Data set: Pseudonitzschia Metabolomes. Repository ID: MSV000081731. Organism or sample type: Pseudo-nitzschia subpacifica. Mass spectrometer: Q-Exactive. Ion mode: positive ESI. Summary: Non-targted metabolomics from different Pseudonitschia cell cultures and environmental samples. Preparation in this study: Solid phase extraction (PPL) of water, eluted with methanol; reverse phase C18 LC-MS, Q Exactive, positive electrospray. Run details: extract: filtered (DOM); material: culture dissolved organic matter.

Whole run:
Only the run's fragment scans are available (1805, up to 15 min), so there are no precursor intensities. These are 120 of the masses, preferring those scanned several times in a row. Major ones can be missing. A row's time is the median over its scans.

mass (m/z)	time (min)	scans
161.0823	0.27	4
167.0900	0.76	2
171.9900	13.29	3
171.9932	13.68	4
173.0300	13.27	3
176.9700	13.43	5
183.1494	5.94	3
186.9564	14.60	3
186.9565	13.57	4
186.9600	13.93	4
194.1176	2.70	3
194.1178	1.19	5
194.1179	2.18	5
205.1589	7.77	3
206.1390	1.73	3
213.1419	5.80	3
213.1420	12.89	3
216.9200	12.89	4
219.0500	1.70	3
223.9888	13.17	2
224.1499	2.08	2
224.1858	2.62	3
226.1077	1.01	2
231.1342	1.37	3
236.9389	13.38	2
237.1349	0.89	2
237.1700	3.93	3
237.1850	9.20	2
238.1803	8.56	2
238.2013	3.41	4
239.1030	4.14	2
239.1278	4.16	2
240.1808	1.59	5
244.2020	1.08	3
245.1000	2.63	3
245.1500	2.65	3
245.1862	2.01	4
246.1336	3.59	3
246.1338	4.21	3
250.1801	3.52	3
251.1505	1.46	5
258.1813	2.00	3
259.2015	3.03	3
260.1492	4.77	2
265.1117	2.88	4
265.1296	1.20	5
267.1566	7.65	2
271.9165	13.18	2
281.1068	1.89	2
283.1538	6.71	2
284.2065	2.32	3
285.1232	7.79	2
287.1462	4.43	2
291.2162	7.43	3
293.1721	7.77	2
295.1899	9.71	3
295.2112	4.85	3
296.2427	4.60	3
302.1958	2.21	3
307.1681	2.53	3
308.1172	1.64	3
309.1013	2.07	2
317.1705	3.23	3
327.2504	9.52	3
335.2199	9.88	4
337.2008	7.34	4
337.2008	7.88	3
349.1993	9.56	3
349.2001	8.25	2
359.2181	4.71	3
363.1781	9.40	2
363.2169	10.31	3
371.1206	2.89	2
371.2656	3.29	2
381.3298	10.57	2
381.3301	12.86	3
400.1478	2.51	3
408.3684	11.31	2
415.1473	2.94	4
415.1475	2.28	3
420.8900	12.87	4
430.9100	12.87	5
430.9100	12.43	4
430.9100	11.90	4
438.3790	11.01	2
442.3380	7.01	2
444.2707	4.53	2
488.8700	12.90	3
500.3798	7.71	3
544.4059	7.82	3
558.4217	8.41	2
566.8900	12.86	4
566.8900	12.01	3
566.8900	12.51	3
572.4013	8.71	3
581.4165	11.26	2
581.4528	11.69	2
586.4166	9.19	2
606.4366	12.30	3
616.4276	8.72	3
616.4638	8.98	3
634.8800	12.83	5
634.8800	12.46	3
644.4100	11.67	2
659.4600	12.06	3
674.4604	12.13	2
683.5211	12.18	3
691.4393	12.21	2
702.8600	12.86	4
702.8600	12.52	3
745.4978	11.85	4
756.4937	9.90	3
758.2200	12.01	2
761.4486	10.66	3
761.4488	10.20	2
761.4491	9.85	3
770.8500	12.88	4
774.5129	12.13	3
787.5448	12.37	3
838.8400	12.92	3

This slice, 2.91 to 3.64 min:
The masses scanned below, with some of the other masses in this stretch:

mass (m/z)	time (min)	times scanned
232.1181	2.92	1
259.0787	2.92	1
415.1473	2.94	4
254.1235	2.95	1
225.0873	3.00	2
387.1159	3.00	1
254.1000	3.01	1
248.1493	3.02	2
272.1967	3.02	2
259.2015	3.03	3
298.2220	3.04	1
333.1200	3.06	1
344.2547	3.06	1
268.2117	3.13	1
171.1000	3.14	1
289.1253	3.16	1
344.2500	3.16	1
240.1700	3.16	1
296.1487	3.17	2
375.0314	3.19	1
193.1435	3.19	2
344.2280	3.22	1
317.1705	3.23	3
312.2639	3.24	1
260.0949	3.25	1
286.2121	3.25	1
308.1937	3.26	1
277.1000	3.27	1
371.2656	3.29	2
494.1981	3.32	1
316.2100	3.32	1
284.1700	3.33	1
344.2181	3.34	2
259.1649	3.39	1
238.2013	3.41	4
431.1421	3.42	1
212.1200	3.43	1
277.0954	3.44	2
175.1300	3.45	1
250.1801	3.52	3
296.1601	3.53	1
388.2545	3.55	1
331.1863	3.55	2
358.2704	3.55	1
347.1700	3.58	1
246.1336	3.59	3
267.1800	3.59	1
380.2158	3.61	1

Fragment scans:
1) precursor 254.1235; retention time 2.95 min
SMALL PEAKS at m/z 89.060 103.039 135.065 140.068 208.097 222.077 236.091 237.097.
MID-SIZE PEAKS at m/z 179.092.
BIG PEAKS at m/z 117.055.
C9H20NO7+; most likely C9H16O7 as [M+NH4]+. No structure assigned. Confidence 0.98. Likely class: Carboxylic acids and derivatives.
Peak assignments: 179.092 C7H15O5+ (loss of C2H5NO2); 117.055 C5H9O3+; 103.039 C4H7O3+

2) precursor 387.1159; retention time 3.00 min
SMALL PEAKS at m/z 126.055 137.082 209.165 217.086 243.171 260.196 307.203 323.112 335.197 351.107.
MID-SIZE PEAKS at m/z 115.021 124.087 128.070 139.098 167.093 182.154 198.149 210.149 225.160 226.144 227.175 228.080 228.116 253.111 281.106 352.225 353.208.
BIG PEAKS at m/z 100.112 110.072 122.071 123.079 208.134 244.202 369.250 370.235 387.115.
By mass alone: 167.093 C7H11N4O+, 139.098 C6H11N4+, 137.082 C6H9N4+, 128.070 C6H10NO2+, 126.055 C6H8NO2+, 124.087 C6H10N3+, 122.071 C6H8N3+, 110.072 C5H8N3+, 100.112 C6H14N+.

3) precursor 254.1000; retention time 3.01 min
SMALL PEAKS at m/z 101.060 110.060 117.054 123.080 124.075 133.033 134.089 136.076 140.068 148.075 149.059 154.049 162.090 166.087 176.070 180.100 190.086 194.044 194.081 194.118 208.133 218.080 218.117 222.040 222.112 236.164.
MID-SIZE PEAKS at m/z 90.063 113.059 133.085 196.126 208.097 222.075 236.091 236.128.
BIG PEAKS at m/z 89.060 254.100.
Best ion formula, uncertain: C10H17NNaO5+. Another ion of the same compound would help confirm this.

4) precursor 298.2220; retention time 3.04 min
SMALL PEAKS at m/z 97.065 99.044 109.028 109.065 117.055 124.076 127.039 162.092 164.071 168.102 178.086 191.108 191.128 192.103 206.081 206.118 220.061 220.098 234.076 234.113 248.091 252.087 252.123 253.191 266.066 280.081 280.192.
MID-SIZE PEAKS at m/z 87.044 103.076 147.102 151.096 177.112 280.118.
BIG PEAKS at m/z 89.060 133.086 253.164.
C13H32NO6+; most likely C13H28O6 as [M+NH4]+. No structure assigned. Confidence 0.91. Likely class: Organooxygen compounds.
Peak assignments: 253.164 C11H25O6+ (loss of C2H7N); 151.096 C6H15O4+; 147.102 C7H15O3+; 133.086 C6H13O3+; 103.076 C5H11O2+; 89.060 C4H9O2+; 87.044 C4H7O2+

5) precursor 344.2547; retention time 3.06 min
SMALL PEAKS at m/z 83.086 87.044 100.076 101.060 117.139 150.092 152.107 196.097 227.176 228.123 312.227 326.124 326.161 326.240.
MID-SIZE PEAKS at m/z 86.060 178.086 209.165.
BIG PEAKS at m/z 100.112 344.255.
C17H34N3O4+; most likely C17H33N3O4 as [M+H]+. No structure assigned. Confidence 0.88.
Peak assignments: 344.255 C17H34N3O4+ precursor; 228.123 C11H18NO4+; 227.176 C12H23N2O2+; 209.165 C12H21N2O+; 178.086 C10H12NO2+; 152.107 C9H14NO+; 150.092 C9H12NO+; 117.139 C6H17N2+; 101.060 C5H9O2+; 100.112 C6H14N+; 100.076 C5H10NO+; 86.060 C4H8NO+; 83.086 C6H11+

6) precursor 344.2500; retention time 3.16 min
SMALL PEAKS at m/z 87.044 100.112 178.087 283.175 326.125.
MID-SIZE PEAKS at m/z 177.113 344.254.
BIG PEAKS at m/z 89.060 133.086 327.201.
By mass alone: 133.086 C6H13O3+, 100.112 C6H14N+, 89.060 C4H9O2+.

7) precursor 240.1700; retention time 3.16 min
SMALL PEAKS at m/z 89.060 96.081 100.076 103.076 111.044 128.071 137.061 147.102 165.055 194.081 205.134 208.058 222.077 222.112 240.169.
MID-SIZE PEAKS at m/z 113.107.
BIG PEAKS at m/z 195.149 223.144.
Composition C12H22N3O2+; not identified further. Confidence 1.00.
Peak assignments: 240.169 C12H22N3O2+ precursor; 223.144 C12H19N2O2+ (loss of NH3); 205.134 C12H17N2O+ (loss of H2O + NH3); 195.149 C11H19N2O+ (loss of CH3NO); 128.071 C6H10NO2+; 113.107 C6H13N2+; 103.076 C5H11O2+; 100.076 C5H10NO+; 96.081 C6H10N+
Candidates for C12H21N3O2 [M+H]+, with the chance of each: N#CCCCCCNC(=O)CCCCC(N)=O (in silico) (0.15); something else (0.85)

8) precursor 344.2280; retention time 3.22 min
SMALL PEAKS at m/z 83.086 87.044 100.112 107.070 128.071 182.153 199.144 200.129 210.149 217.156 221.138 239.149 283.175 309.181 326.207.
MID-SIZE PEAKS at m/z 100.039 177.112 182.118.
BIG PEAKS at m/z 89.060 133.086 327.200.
Composition C14H34NO8+; not identified further. Confidence 1.00. Likely class: Organooxygen compounds.
Peak assignments: 210.149 C12H20NO2+; 182.118 C10H16NO2+; 177.112 C8H17O4+; 133.086 C6H13O3+; 89.060 C4H9O2+

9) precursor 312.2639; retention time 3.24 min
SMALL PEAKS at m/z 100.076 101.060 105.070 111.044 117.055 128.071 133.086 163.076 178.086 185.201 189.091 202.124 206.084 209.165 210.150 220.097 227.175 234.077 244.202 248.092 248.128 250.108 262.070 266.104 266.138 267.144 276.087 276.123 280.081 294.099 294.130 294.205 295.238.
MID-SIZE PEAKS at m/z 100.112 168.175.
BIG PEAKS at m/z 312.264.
Composition C17H34N3O2+; not identified further. Confidence 0.97.
Peak assignments: 312.264 C17H34N3O2+ precursor; 295.238 C17H31N2O2+ (loss of NH3); 244.202 C12H26N3O2+ (loss of C5H8); 227.175 C12H23N2O2+ (loss of C5H11N); 209.165 C12H21N2O+; 185.201 C11H25N2+; 168.175 C11H22N+; 128.071 C6H10NO2+; 111.044 C6H7O2+; 101.060 C5H9O2+; 100.112 C6H14N+; 100.076 C5H10NO+

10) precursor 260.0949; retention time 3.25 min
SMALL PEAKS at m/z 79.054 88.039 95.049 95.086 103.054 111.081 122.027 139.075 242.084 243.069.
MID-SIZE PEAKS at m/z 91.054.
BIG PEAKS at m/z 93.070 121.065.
Composition C11H18NO4S+; not identified further. Confidence 1.00. Likely class: Carboxylic acids and derivatives.
Peak assignments: 243.069 C11H15O4S+ (loss of NH3); 242.084 C11H16NO3S+ (loss of H2O); 139.075 C8H11O2+; 121.065 C8H9O+; 111.081 C7H11O+; 103.054 C8H7+; 95.086 C7H11+; 95.049 C6H7O+; 93.070 C7H9+; 91.054 C7H7+; 88.039 C3H6NO2+; 79.054 C6H7+

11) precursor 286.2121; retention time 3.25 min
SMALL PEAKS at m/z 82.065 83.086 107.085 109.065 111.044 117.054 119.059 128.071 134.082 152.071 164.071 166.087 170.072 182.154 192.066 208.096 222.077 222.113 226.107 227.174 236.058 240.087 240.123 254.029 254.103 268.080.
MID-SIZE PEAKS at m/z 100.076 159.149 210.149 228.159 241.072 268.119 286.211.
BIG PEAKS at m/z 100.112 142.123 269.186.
C14H28N3O3+; most likely C14H27N3O3 as [M+H]+. No structure assigned. Confidence 0.82.
Peak assignments: 286.211 C14H28N3O3+ precursor; 269.186 C14H25N2O3+ (loss of NH3); 228.159 C12H22NO3+ (loss of C2H6N2); 210.149 C12H20NO2+ (loss of C2H8N2O); 159.149 C8H19N2O+; 142.123 C8H16NO+; 128.071 C6H10NO2+; 100.112 C6H14N+; 100.076 C5H10NO+

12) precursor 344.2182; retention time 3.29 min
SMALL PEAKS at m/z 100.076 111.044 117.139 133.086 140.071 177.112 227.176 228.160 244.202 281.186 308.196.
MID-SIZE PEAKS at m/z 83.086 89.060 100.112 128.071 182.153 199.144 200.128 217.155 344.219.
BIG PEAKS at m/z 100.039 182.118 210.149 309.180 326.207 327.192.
C16H30N3O5+; most likely C16H29N3O5 as [M+H]+. No structure assigned. Confidence 0.95.
Peak assignments: 344.219 C16H30N3O5+ precursor; 327.192 C16H27N2O5+ (loss of NH3); 326.207 C16H28N3O4+ (loss of H2O); 309.180 C16H25N2O4+ (loss of H2O + NH3); 281.186 C15H25N2O3+ (loss of CH5NO2); 244.202 C12H26N3O2+; 217.155 C10H21N2O3+; 210.149 C12H20NO2+; 200.128 C10H18NO3+; 199.144 C10H19N2O2+; 182.153 C11H20NO+; 182.118 C10H16NO2+; 133.086 C6H13O3+; 128.071 C6H10NO2+; 117.139 C6H17N2+; 111.044 C6H7O2+; 100.112 C6H14N+; 100.076 C5H10NO+; 100.039 C4H6NO2+; 89.060 C4H9O2+; 83.086 C6H11+

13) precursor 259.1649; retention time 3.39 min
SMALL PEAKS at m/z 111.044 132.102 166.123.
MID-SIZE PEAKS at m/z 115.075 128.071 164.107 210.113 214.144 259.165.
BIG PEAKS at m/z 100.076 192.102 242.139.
C12H23N2O4+; most likely C12H22N2O4 as [M+H]+. No structure assigned. Confidence 0.81.
Peak assignments: 259.165 C12H23N2O4+ precursor; 242.139 C12H20NO4+ (loss of NH3); 214.144 C11H20NO3+ (loss of CH3NO); 210.113 C11H16NO3+; 192.102 C11H14NO2+; 166.123 C10H16NO+ (loss of C2H7NO3); 164.107 C10H14NO+; 132.102 C6H14NO2+; 128.071 C6H10NO2+; 115.075 C6H11O2+; 111.044 C6H7O2+; 100.076 C5H10NO+

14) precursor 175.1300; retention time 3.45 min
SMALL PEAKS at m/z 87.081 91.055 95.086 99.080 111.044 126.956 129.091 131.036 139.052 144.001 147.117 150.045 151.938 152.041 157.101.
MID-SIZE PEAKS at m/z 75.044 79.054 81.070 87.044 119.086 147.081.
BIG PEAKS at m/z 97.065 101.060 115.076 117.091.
By mass alone: 117.091 C6H13O2+, 115.076 C6H11O2+, 101.060 C5H9O2+, 99.080 C6H11O+.

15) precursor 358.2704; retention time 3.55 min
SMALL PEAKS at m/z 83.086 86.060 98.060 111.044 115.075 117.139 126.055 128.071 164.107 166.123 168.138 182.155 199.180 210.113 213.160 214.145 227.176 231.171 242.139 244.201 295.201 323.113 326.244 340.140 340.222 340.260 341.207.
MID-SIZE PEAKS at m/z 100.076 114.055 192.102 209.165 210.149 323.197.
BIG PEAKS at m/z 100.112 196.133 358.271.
C18H36N3O4+ fits the precursor's mass; [M+H]+ of C18H35N3O4. Structure not assigned.
Peak assignments: 358.271 C18H36N3O4+ precursor; 340.260 C18H34N3O3+ (loss of H2O); 326.244 C17H32N3O3+ (loss of CH4O); 242.139 C12H20NO4+; 231.171 C11H23N2O3+; 227.176 C12H23N2O2+; 214.145 C11H20NO3+; 213.160 C11H21N2O2+; 210.149 C12H20NO2+; 209.165 C12H21N2O+; 196.133 C11H18NO2+; 192.102 C11H14NO2+; 182.155 C11H20NO+; 168.138 C10H18NO+; 166.123 C10H16NO+; 164.107 C10H14NO+; 128.071 C6H10NO2+; 126.055 C6H8NO2+; 117.139 C6H17N2+; 115.075 C6H11O2+; 114.055 C5H8NO2+; 111.044 C6H7O2+; 100.112 C6H14N+; 100.076 C5H10NO+; 86.060 C4H8NO+; 83.086 C6H11+

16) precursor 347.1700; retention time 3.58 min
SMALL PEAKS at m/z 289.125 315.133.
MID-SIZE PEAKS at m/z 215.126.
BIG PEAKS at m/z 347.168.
Best ion formula, uncertain: C14H28NaO8+. Confidence 0.70.
Peak assignments: 347.168 C14H28NaO8+ precursor; 289.125 C11H22NaO7+ (loss of C3H6O); 215.126 C9H20NaO4+

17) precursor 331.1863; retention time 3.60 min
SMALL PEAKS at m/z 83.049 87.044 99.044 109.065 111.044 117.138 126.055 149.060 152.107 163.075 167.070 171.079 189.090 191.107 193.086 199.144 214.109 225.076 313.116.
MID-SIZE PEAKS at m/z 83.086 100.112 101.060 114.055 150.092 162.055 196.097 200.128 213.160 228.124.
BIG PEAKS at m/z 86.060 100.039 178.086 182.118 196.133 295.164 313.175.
C15H27N2O6+; most likely C15H26N2O6 as [M+H]+. No structure assigned. Confidence 0.96. Likely class: Carboxylic acids and derivatives.
Peak assignments: 313.175 C15H25N2O5+ (loss of H2O); 228.124 C11H18NO4+; 214.109 C10H16NO4+; 213.160 C11H21N2O2+; 200.128 C10H18NO3+; 199.144 C10H19N2O2+; 196.133 C11H18NO2+; 196.097 C10H14NO3+; 182.118 C10H16NO2+; 178.086 C10H12NO2+; 163.075 C10H11O2+; 162.055 C9H8NO2+; 152.107 C9H14NO+; 150.092 C9H12NO+; 149.060 C9H9O2+; 126.055 C6H8NO2+; 114.055 C5H8NO2+; 111.044 C6H7O2+; 101.060 C5H9O2+; 100.112 C6H14N+; 100.039 C4H6NO2+; 87.044 C4H7O2+; 86.060 C4H8NO+; 83.086 C6H11+
Candidates for C15H26N2O6 [M+H]+, with the chance of each: O=C(O)CCCC(=O)NCCCCCCNC(=O)CCC(=O)O (in silico) (0.09); O=C(O)CCCC(=O)NCCCCCNC(=O)CCCC(=O)O (0.05); something else (0.86)

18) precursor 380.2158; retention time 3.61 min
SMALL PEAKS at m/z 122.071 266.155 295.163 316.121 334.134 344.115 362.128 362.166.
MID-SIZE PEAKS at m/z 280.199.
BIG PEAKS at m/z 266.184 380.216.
C17H31N3NaO5+; most likely C17H31N3O5 as [M+Na]+. No structure assigned. Confidence 0.96.
Peak assignments: 380.216 C17H31N3NaO5+ precursor; 280.199 C13H27N3NaO2+; 266.184 C12H25N3NaO2+; 122.071 C6H8N3+

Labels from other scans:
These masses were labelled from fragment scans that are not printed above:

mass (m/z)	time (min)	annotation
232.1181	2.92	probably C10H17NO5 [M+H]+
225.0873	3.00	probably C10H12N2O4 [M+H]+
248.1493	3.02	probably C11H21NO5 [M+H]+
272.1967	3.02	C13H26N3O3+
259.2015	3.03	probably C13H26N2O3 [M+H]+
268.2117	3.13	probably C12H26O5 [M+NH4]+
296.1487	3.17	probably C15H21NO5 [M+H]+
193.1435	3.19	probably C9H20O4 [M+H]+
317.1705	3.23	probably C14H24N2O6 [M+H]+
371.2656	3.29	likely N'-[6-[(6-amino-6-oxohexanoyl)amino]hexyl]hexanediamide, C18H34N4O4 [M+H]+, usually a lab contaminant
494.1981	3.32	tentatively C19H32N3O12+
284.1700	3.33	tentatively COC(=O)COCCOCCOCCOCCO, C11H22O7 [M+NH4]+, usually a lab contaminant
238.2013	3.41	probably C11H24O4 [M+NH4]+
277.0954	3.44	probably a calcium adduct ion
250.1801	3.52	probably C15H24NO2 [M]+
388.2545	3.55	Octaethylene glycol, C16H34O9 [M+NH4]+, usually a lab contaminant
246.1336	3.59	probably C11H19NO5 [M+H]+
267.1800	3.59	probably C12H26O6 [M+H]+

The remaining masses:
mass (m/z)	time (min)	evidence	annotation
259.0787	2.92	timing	probably [M+Na]+ of the molecule that gives 254.1235 (C9H16O7)
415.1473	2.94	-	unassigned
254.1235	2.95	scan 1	probably C9H16O7 [M+NH4]+
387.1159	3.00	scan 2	unassigned
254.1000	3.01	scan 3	tentatively C10H17NNaO5+
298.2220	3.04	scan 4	probably C13H28O6 [M+NH4]+
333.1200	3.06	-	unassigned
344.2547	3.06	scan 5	probably C17H33N3O4 [M+H]+
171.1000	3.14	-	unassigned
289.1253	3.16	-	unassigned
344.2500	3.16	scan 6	unassigned
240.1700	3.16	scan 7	C12H22N3O2+
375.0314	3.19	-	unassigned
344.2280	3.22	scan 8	C14H34NO8+, in a PEG-type series, so probably a contaminant
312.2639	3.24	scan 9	C17H34N3O2+
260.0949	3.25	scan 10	C11H18NO4S+
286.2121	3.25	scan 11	probably C14H27N3O3 [M+H]+
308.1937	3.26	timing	probably [M+Na]+ of the molecule that gives 286.2121 (C14H27N3O3)
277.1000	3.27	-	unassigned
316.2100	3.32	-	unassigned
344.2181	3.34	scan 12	probably C16H29N3O5 [M+H]+
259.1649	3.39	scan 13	probably C12H22N2O4 [M+H]+
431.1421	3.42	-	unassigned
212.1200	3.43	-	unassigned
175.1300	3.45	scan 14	unassigned
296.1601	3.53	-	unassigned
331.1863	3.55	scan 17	probably C15H26N2O6 [M+H]+
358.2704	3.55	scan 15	probably C18H35N3O4 [M+H]+
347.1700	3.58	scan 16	tentatively C14H28NaO8+
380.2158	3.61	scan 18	probably C17H31N3O5 [M+Na]+

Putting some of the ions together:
- At 2.95 min, 2 masses probably come from one molecule, C9H16O7: 254.1235 [M+NH4]+ and 259.0787 [M+Na]+.
- At 3.25 min, 2 masses probably come from one molecule, C14H27N3O3: 286.2121 [M+H]+ and 308.1937 [M+Na]+.